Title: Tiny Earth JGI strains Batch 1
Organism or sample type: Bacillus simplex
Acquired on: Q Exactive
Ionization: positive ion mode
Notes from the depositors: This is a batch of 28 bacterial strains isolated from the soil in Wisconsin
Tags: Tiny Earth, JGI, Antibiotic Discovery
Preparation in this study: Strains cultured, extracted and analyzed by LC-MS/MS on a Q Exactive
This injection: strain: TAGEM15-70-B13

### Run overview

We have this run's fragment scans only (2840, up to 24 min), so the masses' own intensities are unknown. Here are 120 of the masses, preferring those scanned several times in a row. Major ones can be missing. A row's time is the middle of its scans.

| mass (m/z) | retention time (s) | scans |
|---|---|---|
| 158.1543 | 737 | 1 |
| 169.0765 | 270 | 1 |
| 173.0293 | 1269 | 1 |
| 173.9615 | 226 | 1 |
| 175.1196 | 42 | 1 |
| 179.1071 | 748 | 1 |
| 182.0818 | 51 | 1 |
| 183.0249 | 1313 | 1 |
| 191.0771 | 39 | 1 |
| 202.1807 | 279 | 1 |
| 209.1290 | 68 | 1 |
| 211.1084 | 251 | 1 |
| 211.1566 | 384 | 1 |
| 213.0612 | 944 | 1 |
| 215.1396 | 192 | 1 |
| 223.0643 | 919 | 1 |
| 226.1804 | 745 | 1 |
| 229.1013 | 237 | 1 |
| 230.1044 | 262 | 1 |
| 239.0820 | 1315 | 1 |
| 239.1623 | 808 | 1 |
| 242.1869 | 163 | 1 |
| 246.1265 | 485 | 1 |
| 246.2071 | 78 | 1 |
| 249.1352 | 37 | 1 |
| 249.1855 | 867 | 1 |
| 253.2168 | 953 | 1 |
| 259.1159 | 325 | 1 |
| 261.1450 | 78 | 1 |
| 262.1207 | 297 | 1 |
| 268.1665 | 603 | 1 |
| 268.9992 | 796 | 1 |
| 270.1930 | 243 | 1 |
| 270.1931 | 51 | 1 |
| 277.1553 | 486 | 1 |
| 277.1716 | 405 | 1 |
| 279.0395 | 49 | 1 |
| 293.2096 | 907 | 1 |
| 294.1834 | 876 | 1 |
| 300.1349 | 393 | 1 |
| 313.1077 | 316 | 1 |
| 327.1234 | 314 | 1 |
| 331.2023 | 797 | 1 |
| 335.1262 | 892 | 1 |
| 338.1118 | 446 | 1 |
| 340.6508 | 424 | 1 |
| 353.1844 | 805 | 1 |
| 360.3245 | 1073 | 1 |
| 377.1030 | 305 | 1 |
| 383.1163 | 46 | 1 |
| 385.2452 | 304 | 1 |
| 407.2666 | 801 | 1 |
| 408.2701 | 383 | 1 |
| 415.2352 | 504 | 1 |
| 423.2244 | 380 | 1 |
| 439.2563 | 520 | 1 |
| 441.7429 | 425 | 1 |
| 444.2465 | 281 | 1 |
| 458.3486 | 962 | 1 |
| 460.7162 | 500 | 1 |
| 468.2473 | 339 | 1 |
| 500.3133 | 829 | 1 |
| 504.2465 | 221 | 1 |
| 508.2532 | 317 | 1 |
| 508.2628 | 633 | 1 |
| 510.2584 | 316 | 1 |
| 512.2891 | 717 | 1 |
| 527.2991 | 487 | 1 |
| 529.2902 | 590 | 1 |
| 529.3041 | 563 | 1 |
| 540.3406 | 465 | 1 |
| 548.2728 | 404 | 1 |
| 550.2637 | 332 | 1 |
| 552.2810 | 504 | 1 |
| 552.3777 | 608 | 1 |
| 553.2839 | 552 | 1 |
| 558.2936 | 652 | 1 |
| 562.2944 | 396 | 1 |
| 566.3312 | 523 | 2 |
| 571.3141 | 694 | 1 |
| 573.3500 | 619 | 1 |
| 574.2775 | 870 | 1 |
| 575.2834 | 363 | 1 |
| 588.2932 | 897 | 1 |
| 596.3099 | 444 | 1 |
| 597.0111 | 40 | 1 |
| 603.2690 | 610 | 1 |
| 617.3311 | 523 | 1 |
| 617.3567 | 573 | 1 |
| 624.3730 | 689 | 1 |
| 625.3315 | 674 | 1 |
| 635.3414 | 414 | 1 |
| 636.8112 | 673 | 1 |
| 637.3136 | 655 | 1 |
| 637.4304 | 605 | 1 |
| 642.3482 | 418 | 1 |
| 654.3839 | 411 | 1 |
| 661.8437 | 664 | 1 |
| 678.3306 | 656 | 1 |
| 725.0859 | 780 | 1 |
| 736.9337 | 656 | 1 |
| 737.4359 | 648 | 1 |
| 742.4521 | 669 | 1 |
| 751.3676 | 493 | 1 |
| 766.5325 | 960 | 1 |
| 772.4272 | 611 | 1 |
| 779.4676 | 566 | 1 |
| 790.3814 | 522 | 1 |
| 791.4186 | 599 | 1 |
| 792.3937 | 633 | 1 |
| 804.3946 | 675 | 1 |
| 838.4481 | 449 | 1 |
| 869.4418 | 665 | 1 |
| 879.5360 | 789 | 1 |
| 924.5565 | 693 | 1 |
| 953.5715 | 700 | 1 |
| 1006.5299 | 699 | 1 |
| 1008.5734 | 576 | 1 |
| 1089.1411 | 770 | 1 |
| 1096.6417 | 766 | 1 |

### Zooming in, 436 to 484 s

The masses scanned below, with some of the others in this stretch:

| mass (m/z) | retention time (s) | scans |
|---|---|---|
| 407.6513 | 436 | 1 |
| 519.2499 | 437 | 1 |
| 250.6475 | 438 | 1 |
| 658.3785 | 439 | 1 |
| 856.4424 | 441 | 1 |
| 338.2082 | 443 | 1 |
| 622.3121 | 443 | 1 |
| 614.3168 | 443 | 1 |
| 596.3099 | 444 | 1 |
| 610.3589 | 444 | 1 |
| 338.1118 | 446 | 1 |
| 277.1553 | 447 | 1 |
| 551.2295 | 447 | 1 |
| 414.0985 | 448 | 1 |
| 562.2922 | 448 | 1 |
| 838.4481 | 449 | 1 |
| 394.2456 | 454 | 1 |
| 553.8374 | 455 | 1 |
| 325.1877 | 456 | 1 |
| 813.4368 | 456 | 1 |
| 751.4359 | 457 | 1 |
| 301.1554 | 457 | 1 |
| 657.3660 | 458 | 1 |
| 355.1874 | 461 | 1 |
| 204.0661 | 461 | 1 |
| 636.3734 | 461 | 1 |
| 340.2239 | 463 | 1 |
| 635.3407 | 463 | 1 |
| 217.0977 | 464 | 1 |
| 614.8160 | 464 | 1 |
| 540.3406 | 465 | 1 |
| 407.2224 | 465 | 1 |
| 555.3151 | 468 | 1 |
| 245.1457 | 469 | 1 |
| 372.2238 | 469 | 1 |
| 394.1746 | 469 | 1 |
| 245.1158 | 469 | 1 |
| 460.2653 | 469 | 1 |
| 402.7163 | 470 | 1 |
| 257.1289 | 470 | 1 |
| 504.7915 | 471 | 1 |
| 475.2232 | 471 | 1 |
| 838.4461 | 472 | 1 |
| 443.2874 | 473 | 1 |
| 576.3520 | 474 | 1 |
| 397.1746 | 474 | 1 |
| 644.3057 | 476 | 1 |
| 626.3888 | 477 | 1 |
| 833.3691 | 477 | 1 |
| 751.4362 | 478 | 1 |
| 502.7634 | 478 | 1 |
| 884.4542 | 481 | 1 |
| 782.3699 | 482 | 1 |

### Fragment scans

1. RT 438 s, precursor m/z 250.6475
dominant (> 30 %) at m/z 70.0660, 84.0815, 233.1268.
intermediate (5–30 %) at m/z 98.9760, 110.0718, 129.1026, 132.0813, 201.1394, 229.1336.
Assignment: No confident formula. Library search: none.

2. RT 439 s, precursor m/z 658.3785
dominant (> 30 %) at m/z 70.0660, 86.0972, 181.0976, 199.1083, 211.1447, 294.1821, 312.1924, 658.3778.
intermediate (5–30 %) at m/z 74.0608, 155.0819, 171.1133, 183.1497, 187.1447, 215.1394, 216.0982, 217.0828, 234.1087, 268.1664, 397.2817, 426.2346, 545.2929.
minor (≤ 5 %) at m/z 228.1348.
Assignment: Ion C29H52N7O10+, likely [M+H]+ of C29H51N7O10; structure open.
Assigned peaks:
70.0660 C4H8N+
74.0608 C3H8NO+
86.0972 C5H12N+
155.0819 C7H11N2O2+
171.1133 C8H15N2O2+
181.0976 C9H13N2O2+
183.1497 C10H19N2O+
187.1447 C9H19N2O2+
199.1083 C9H15N2O3+
211.1447 C11H19N2O2+
215.1394 C10H19N2O3+
216.0982 C8H14N3O4+
217.0828 C8H13N2O5+
228.1348 C10H18N3O3+
234.1087 C8H16N3O5+
268.1664 C13H22N3O3+
294.1821 C15H24N3O3+
312.1924 C15H26N3O4+
426.2346 C18H36NO10+
658.3778 precursor

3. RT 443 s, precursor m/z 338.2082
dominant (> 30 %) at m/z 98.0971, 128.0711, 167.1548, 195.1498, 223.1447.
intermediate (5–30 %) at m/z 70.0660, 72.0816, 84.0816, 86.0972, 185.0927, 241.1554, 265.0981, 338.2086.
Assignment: Ion C17H28N3O4+, likely [M+H]+ of C17H27N3O4; structure open. Class: Carboxylic acids and derivatives.
Assigned peaks:
70.0660 C4H8N+
72.0816 C4H10N+
84.0816 C5H10N+
86.0972 C5H12N+
98.0971 C6H12N+
128.0711 C6H10NO2+
167.1548 C10H19N2+
185.0927 C8H13N2O3+
195.1498 C11H19N2O+
223.1447 C12H19N2O2+
241.1554 C12H21N2O3+
338.2086 precursor

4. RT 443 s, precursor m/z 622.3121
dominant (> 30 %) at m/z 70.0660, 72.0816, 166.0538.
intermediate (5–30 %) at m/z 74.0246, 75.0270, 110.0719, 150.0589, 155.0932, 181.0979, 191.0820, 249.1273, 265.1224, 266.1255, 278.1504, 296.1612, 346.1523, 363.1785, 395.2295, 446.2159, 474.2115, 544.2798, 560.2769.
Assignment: Low-mass fragments fit 155.0932 C6H11N4O+, 110.0719 C5H8N3+. No confident formula. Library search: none.

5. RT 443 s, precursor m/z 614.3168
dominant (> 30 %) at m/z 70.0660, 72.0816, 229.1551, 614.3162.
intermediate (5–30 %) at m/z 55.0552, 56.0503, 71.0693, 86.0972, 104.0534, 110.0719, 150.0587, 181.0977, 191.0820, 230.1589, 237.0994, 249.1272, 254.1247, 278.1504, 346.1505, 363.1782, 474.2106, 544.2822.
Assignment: Low-mass fragments fit 110.0719 C5H8N3+, 86.0972 C5H12N+. No confident formula. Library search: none.

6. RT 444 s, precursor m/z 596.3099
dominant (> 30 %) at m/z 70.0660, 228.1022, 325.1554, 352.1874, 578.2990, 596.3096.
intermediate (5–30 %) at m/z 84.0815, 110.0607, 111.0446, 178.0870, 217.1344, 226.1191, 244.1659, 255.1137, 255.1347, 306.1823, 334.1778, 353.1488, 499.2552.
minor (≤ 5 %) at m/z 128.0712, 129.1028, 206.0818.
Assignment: Ion C31H42N5O7+, likely [M+H]+ of C31H41N5O7; structure open.
Assigned peaks:
70.0660 C4H8N+
84.0815 C5H10N+
110.0607 C6H8NO+
111.0446 C6H7O2+
128.0712 C6H10NO2+
129.1028 C6H13N2O+
178.0870 C10H12NO2+
206.0818 C11H12NO3+
217.1344 C13H17N2O+
226.1191 C10H16N3O3+
228.1022 C14H14NO2+
244.1659 C11H22N3O3+
255.1137 C15H15N2O2+
255.1347 C12H19N2O4+
306.1823 C16H24N3O3+
325.1554 C19H21N2O3+
334.1778 C17H24N3O4+
352.1874 C17H26N3O5+
578.2990 C31H40N5O6+
596.3096 precursor

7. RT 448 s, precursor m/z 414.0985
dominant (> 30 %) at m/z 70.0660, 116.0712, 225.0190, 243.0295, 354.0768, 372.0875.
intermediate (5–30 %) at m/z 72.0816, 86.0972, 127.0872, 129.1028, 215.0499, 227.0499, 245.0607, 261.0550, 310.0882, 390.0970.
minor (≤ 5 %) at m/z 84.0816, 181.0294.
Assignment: Best ion formula, uncertain: C24H16NO6+.
Assigned peaks:
243.0295 C13H7O5+
245.0607 C17H9O2+
261.0550 C17H9O3+
310.0882 C21H12NO2+
354.0768 C22H12NO4+
372.0875 C22H14NO5+

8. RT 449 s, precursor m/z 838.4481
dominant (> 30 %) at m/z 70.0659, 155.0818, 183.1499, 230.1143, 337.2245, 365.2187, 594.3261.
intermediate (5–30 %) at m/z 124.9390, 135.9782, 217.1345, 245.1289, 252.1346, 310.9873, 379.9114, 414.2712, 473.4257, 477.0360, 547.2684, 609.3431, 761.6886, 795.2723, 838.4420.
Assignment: Ion C41H60N9O10+, likely [M+H]+ of C41H59N9O10; structure open.
Chance of each structure for C41H59N9O10 [M+H]+:
CCC(C)C(NC(=O)C1CCCN1C(=O)CNC(=O)C1CCCN1C(=O)C(Cc1ccccc1)NC(=O)C1CCCN1)C(=O)N1CCCC1C(=O)NC(CC(N)=O)C(=O)O 0.42
CC(C)CC(NC(=O)C1CCCN1C(=O)CNC(=O)C1CCCN1C(=O)C(Cc1ccccc1)NC(=O)C1CCCN1)C(=O)N1CCCC1C(=O)NC(CC(N)=O)C(=O)O (in silico) 0.03
not listed 0.55
Assigned peaks:
70.0659 C4H8N+
155.0818 C7H11N2O2+
183.1499 C10H19N2O+
217.1345 C13H17N2O+
230.1143 C9H16N3O4+
245.1289 C14H17N2O2+
252.1346 C12H18N3O3+
337.2245 C17H29N4O3+
594.3261 C27H44N7O8+
838.4420 precursor

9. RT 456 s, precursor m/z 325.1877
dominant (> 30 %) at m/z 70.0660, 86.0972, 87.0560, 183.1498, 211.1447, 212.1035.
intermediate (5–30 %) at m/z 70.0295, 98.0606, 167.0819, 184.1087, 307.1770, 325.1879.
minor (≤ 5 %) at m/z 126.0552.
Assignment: Ion C15H25N4O4+, likely [M+H]+ of C15H24N4O4; structure open. Class: Carboxylic acids and derivatives.
Assigned peaks:
70.0295 C3H4NO+
70.0660 C4H8N+
86.0972 C5H12N+
87.0560 C3H7N2O+
98.0606 C5H8NO+
126.0552 C6H8NO2+
167.0819 C8H11N2O2+
183.1498 C10H19N2O+
184.1087 C8H14N3O2+
211.1447 C11H19N2O2+
212.1035 C9H14N3O3+
307.1770 C15H23N4O3+
325.1879 precursor

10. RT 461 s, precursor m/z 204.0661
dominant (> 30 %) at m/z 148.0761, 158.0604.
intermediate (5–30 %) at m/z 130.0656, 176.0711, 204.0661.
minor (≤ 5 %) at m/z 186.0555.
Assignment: Ion C11H10NO3+, likely [M+H]+ of C11H9NO3; structure open.
Chance of each structure for C11H9NO3 [M+H]+:
Indole-3-pyrubate, O=C(O)C(=O)Cc1c[nH]c2ccccc12 0.18
not listed 0.82
Assigned peaks:
130.0656 C9H8N+
148.0761 C9H10NO+
158.0604 C10H8NO+
176.0711 C10H10NO2+
186.0555 C11H8NO2+
204.0661 precursor

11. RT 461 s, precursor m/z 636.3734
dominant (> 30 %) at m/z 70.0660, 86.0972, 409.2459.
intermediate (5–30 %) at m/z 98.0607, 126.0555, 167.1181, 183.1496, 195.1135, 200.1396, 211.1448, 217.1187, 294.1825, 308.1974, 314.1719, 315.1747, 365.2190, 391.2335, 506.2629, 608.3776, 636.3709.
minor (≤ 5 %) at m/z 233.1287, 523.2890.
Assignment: Ion C30H50N7O8+, likely [M+H]+ of C30H49N7O8; structure open.
Assigned peaks:
70.0660 C4H8N+
86.0972 C5H12N+
98.0607 C5H8NO+
126.0555 C6H8NO2+
167.1181 C9H15N2O+
183.1496 C10H19N2O+
195.1135 C10H15N2O2+
200.1396 C9H18N3O2+
211.1448 C11H19N2O2+
217.1187 C9H17N2O4+
233.1287 C13H17N2O2+
294.1825 C15H24N3O3+
308.1974 C16H26N3O3+
314.1719 C14H24N3O5+
315.1747 C23H23O+
391.2335 C19H35O8+
409.2459 C20H33N4O5+
506.2629 C24H36N5O7+
523.2890 C24H39N6O7+
608.3776 C29H50N7O7+
636.3709 precursor

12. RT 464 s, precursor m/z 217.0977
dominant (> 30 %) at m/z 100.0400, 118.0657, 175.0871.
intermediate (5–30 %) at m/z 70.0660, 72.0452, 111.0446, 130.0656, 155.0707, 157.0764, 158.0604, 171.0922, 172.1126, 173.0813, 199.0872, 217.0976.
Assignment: Ion C12H13N2O2+, likely [M+H]+ of C12H12N2O2; structure open.
Chance of each structure for C12H12N2O2 [M+H]+:
N-Acetyl-beta-oxotryptamine, CC(=O)NCC(=O)c1c[nH]c2ccccc12 0.51
C#Cc1ccccc1NC(=O)CNC(C)=O (in silico) 0.05
not listed 0.44
Assigned peaks:
70.0660 C4H8N+
72.0452 C3H6NO+
100.0400 C4H6NO2+
111.0446 C6H7O2+
118.0657 C8H8N+
130.0656 C9H8N+
157.0764 C10H9N2+
158.0604 C10H8NO+
171.0922 C11H11N2+
175.0871 C10H11N2O+
199.0872 C12H11N2O+
217.0976 precursor

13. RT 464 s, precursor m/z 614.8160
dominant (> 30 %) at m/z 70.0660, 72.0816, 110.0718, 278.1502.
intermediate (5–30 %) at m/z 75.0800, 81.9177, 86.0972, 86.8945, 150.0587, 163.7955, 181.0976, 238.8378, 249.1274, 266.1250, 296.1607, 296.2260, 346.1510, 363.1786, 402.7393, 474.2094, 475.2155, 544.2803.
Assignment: Low-mass fragments fit 110.0718 C5H8N3+, 86.0972 C5H12N+. No confident formula. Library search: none.

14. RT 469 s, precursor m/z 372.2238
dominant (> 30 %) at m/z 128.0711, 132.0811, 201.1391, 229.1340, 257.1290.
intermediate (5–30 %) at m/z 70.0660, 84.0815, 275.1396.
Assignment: Low-mass fragments fit 132.0811 C9H10N+, 128.0711 C6H10NO2+, 84.0815 C5H10N+. No confident formula. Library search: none.

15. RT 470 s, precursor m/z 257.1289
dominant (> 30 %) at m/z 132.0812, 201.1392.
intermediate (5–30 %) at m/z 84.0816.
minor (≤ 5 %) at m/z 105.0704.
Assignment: The ion is C15H17N2O2+.
Assigned peaks:
84.0816 C5H10N+
105.0704 C8H9+
132.0812 C9H10N+
201.1392 C13H17N2+

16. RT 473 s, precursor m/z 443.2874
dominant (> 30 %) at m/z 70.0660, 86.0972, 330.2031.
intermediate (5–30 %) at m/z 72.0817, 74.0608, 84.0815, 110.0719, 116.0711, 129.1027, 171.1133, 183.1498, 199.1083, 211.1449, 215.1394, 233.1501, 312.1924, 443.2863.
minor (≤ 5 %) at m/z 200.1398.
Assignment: Ion C21H39N4O6+, likely [M+H]+ of C21H38N4O6; structure open. Class: Polypeptides.
Assigned peaks:
70.0660 C4H8N+
72.0817 C4H10N+
74.0608 C3H8NO+
84.0815 C5H10N+
86.0972 C5H12N+
110.0719 C5H8N3+
116.0711 C5H10NO2+
129.1027 C6H13N2O+
171.1133 C8H15N2O2+
183.1498 C10H19N2O+
199.1083 C9H15N2O3+
200.1398 C9H18N3O2+
211.1449 C11H19N2O2+
215.1394 C10H19N2O3+
233.1501 C10H21N2O4+
312.1924 C15H26N3O4+
330.2031 C15H28N3O5+
443.2863 precursor

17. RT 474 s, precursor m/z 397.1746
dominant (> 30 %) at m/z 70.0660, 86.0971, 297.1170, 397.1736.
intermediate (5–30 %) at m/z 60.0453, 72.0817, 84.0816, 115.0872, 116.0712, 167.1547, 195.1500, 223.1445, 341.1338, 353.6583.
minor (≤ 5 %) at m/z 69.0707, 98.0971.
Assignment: Low-mass fragments fit 167.1547 C10H19N2+, 116.0712 C5H10NO2+, 115.0872 C5H11N2O+, 86.0971 C5H12N+, 84.0816 C5H10N+. No confident formula. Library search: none.

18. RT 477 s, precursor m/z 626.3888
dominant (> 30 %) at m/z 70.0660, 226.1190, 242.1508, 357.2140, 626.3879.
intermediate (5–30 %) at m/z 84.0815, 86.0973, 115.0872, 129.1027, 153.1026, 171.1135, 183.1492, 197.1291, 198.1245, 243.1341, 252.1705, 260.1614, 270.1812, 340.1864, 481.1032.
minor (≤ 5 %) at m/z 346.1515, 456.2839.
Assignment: Low-mass fragments fit 171.1135 C8H15N2O2+, 153.1026 C8H13N2O+, 129.1027 C6H13N2O+, 115.0872 C5H11N2O+, 86.0973 C5H12N+, 84.0815 C5H10N+. No confident formula. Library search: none.

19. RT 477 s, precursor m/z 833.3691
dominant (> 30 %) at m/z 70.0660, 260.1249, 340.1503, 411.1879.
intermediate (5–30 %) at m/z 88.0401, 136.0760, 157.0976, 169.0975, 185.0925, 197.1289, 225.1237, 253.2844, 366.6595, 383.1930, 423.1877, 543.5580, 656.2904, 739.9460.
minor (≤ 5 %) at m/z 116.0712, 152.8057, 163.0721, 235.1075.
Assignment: Ion C37H53N8O14+, likely [M+H]+ of C37H52N8O14; structure open. Class: Polypeptides.
Chance of each structure for C37H52N8O14 [M+H]+:
CC(C)CC(NC(=O)C1CCC(=O)N1)C(=O)NC(CC(=O)O)C(=O)NC(C)C(=O)NC(Cc1ccc(O)cc1)C(=O)N1CCCC1C(=O)NC(CO)C(=O)NCC(=O)O (in silico) 0.09
CCC(C)C(NC(=O)C1CCC(=O)N1)C(=O)NC(CC(=O)O)C(=O)NC(C)C(=O)NC(Cc1ccc(O)cc1)C(=O)N1CCCC1C(=O)NC(CO)C(=O)NCC(=O)O (in silico) 0.03
not listed 0.88
Assigned peaks:
70.0660 C4H8N+
88.0401 C3H6NO2+
116.0712 C5H10NO2+
136.0760 C8H10NO+
157.0976 C7H13N2O2+
163.0721 C5H11N2O4+
169.0975 C8H13N2O2+
185.0925 C8H13N2O3+
197.1289 C10H17N2O2+
225.1237 C11H17N2O3+
260.1249 C10H18N3O5+
340.1503 C13H20N6O5+•
656.2904 C27H42N7O12+

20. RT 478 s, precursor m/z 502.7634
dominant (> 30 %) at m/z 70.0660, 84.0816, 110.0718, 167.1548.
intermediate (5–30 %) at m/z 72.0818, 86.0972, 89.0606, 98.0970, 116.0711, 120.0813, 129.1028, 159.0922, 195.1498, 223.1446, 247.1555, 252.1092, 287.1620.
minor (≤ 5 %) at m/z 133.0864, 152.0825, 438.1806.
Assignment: Low-mass fragments fit 167.1548 C10H19N2+, 159.0922 C10H11N2+, 129.1028 C6H13N2O+, 120.0813 C8H10N+, 116.0711 C5H10NO2+, 110.0718 C5H8N3+, 98.0970 C6H12N+, 86.0972 C5H12N+, 84.0816 C5H10N+. No confident formula. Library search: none.

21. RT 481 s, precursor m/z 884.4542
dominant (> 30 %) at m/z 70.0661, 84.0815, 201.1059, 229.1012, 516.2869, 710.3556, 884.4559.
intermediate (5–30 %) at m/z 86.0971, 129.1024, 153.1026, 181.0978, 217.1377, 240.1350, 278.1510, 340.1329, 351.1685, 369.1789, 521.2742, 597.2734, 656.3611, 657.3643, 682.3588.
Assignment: Best ion formula, uncertain: C42H62N9O12+. This ion alone may not settle the call.
Assigned peaks:
70.0661 C4H8N+
84.0815 C5H10N+
86.0971 C5H12N+
129.1024 C6H13N2O+
153.1026 C8H13N2O+
181.0978 C9H13N2O2+
240.1350 C11H18N3O3+
278.1510 C14H20N3O3+
516.2869 C31H38N3O4+
884.4559 precursor

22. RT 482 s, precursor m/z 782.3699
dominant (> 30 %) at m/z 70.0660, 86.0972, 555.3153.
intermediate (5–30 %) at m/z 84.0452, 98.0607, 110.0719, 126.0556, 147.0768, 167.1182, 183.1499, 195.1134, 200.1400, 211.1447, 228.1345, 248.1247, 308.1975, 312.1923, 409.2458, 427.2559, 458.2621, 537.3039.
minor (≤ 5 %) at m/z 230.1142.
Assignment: Neutral losses: C12H20O10 to 458.2621. Low-mass fragments fit 167.1182 C9H15N2O+, 147.0768 C5H11N2O3+, 126.0556 C6H8NO2+, 110.0719 C5H8N3+, 98.0607 C5H8NO+, 86.0972 C5H12N+, 84.0452 C4H6NO+. No confident formula. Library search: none.

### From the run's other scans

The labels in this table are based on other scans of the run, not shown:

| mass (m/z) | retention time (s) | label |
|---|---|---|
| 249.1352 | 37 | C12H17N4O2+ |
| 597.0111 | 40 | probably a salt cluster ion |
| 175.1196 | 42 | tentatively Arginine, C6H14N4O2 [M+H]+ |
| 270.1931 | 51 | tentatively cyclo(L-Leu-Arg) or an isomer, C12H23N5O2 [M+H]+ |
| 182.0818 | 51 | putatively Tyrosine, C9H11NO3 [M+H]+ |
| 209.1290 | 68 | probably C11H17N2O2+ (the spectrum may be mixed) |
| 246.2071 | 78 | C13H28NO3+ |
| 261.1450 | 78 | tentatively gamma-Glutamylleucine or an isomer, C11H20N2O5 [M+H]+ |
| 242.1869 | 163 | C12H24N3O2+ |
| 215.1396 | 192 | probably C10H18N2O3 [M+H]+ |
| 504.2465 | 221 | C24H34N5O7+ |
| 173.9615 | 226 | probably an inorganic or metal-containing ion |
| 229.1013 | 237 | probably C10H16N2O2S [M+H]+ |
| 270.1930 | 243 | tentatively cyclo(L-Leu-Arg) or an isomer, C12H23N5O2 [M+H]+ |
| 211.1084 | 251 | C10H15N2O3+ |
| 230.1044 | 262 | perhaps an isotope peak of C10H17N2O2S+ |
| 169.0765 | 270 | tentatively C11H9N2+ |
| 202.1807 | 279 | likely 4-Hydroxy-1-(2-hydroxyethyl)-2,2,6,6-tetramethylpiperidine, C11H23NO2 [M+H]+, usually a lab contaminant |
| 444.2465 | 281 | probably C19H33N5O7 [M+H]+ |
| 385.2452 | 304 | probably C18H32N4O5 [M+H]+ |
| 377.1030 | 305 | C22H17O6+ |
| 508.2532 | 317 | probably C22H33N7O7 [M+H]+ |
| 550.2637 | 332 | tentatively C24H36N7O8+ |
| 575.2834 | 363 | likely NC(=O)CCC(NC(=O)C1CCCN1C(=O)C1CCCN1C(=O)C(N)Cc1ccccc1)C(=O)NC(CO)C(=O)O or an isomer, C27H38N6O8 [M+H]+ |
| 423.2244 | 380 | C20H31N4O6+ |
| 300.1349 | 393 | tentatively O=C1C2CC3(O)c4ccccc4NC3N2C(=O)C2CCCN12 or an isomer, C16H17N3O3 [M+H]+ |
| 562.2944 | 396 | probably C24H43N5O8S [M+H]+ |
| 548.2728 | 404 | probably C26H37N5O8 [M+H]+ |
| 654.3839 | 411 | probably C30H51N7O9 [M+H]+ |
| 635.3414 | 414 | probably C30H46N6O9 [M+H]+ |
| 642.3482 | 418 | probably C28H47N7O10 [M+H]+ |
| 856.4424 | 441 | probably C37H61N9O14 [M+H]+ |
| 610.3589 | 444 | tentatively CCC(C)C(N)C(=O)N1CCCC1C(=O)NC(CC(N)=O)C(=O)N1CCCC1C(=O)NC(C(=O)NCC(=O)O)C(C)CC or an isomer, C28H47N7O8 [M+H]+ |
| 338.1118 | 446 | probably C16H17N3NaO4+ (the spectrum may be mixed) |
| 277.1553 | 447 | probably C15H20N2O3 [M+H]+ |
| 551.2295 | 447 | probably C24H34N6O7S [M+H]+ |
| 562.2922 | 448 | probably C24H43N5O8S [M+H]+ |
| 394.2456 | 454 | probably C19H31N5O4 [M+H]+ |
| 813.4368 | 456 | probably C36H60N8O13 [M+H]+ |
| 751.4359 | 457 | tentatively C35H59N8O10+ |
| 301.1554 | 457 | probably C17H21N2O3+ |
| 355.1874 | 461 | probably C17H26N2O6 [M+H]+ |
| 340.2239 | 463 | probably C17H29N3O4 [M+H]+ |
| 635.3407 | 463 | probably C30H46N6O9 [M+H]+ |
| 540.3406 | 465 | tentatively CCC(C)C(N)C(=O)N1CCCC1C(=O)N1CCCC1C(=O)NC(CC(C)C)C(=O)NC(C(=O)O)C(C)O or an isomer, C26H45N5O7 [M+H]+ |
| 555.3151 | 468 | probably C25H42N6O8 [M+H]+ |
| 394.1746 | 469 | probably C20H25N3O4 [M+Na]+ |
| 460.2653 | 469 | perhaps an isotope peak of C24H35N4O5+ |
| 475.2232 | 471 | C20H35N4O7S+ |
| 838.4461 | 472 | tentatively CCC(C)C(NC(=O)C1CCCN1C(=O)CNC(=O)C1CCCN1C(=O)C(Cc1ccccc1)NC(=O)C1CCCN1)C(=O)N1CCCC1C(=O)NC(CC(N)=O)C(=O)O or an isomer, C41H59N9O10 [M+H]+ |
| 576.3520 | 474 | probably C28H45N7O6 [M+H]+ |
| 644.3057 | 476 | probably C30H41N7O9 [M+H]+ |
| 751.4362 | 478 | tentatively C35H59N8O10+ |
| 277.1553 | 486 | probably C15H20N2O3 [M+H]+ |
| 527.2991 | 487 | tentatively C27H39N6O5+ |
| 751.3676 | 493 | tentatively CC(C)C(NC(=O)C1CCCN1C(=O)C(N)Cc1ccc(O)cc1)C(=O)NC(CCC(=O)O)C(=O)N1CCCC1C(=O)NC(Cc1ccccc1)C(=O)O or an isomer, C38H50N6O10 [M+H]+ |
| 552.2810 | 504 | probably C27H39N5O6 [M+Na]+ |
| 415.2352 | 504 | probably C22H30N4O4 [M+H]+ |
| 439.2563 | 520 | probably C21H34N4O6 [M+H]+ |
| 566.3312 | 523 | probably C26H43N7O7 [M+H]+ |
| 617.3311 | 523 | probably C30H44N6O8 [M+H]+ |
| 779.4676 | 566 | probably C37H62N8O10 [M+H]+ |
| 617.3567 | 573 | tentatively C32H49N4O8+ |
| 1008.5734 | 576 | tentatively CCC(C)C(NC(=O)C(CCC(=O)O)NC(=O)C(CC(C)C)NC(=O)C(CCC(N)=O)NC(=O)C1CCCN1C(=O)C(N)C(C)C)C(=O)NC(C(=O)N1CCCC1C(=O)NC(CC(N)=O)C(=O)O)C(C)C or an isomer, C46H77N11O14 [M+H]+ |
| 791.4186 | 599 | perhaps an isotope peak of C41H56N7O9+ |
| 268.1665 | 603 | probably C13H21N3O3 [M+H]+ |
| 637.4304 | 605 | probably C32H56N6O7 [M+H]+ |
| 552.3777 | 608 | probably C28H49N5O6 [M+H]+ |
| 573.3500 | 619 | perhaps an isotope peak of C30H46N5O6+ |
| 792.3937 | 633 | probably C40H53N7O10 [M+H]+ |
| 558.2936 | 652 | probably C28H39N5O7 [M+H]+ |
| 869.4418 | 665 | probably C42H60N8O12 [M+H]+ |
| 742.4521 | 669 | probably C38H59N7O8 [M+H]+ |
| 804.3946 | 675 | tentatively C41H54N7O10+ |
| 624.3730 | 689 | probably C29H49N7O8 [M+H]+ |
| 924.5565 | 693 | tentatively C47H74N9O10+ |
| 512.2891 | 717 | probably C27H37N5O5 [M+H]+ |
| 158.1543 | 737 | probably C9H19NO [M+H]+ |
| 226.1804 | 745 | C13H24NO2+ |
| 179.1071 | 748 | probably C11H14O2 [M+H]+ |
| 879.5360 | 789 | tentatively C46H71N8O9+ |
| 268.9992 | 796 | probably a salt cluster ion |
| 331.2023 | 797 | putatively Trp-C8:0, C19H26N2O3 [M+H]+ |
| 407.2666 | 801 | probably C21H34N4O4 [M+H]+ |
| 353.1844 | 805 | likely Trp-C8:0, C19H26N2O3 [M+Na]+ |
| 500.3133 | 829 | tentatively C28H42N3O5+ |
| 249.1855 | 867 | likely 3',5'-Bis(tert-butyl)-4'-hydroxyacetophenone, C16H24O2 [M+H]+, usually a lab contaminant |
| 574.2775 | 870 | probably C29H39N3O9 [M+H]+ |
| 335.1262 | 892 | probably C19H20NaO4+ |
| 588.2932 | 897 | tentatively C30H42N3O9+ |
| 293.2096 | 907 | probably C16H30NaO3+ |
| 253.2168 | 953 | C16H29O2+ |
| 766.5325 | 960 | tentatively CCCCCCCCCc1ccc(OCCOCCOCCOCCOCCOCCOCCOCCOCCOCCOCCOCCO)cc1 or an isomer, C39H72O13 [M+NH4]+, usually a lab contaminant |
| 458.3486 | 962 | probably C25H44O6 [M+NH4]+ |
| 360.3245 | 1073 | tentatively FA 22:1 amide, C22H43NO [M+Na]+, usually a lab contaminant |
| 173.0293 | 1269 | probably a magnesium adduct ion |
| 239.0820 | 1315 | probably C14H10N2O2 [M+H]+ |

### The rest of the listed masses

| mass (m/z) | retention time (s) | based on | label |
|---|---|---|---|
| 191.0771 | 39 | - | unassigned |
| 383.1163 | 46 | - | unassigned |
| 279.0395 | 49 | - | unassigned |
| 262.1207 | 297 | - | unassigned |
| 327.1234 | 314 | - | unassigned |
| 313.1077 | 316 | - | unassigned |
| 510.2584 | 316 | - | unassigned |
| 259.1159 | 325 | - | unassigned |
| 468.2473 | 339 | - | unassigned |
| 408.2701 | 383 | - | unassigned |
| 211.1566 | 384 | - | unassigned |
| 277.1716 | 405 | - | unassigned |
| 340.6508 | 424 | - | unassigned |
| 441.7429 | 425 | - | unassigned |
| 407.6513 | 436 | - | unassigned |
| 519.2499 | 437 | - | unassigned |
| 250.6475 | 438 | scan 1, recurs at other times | unassigned (perhaps background, or a peak's tail) |
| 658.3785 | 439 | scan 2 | probably C29H51N7O10 [M+H]+ |
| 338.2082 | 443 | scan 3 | probably C17H27N3O4 [M+H]+ |
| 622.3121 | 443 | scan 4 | unassigned |
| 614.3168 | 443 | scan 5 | unassigned |
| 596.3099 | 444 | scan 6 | probably C31H41N5O7 [M+H]+ |
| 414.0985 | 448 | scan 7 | tentatively C24H16NO6+ |
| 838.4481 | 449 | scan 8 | probably C41H59N9O10 [M+H]+ |
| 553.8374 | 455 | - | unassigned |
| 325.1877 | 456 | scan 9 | probably C15H24N4O4 [M+H]+ |
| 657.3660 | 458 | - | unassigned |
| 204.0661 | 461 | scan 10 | probably C11H9NO3 [M+H]+ |
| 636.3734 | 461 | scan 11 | probably C30H49N7O8 [M+H]+ |
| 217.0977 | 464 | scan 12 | probably C12H12N2O2 [M+H]+ |
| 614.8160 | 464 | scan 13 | unassigned |
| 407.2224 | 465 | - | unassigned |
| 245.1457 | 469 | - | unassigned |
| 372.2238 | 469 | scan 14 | unassigned |
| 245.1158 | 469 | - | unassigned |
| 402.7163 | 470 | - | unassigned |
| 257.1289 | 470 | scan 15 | C15H17N2O2+ |
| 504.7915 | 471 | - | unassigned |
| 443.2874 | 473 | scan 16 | probably C21H38N4O6 [M+H]+ |
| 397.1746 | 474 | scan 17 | unassigned |
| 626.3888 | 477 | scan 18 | unassigned |
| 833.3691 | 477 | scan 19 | probably C37H52N8O14 [M+H]+ |
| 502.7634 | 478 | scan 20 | unassigned |
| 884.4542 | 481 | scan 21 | tentatively C42H62N9O12+ |
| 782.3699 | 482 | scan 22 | unassigned |
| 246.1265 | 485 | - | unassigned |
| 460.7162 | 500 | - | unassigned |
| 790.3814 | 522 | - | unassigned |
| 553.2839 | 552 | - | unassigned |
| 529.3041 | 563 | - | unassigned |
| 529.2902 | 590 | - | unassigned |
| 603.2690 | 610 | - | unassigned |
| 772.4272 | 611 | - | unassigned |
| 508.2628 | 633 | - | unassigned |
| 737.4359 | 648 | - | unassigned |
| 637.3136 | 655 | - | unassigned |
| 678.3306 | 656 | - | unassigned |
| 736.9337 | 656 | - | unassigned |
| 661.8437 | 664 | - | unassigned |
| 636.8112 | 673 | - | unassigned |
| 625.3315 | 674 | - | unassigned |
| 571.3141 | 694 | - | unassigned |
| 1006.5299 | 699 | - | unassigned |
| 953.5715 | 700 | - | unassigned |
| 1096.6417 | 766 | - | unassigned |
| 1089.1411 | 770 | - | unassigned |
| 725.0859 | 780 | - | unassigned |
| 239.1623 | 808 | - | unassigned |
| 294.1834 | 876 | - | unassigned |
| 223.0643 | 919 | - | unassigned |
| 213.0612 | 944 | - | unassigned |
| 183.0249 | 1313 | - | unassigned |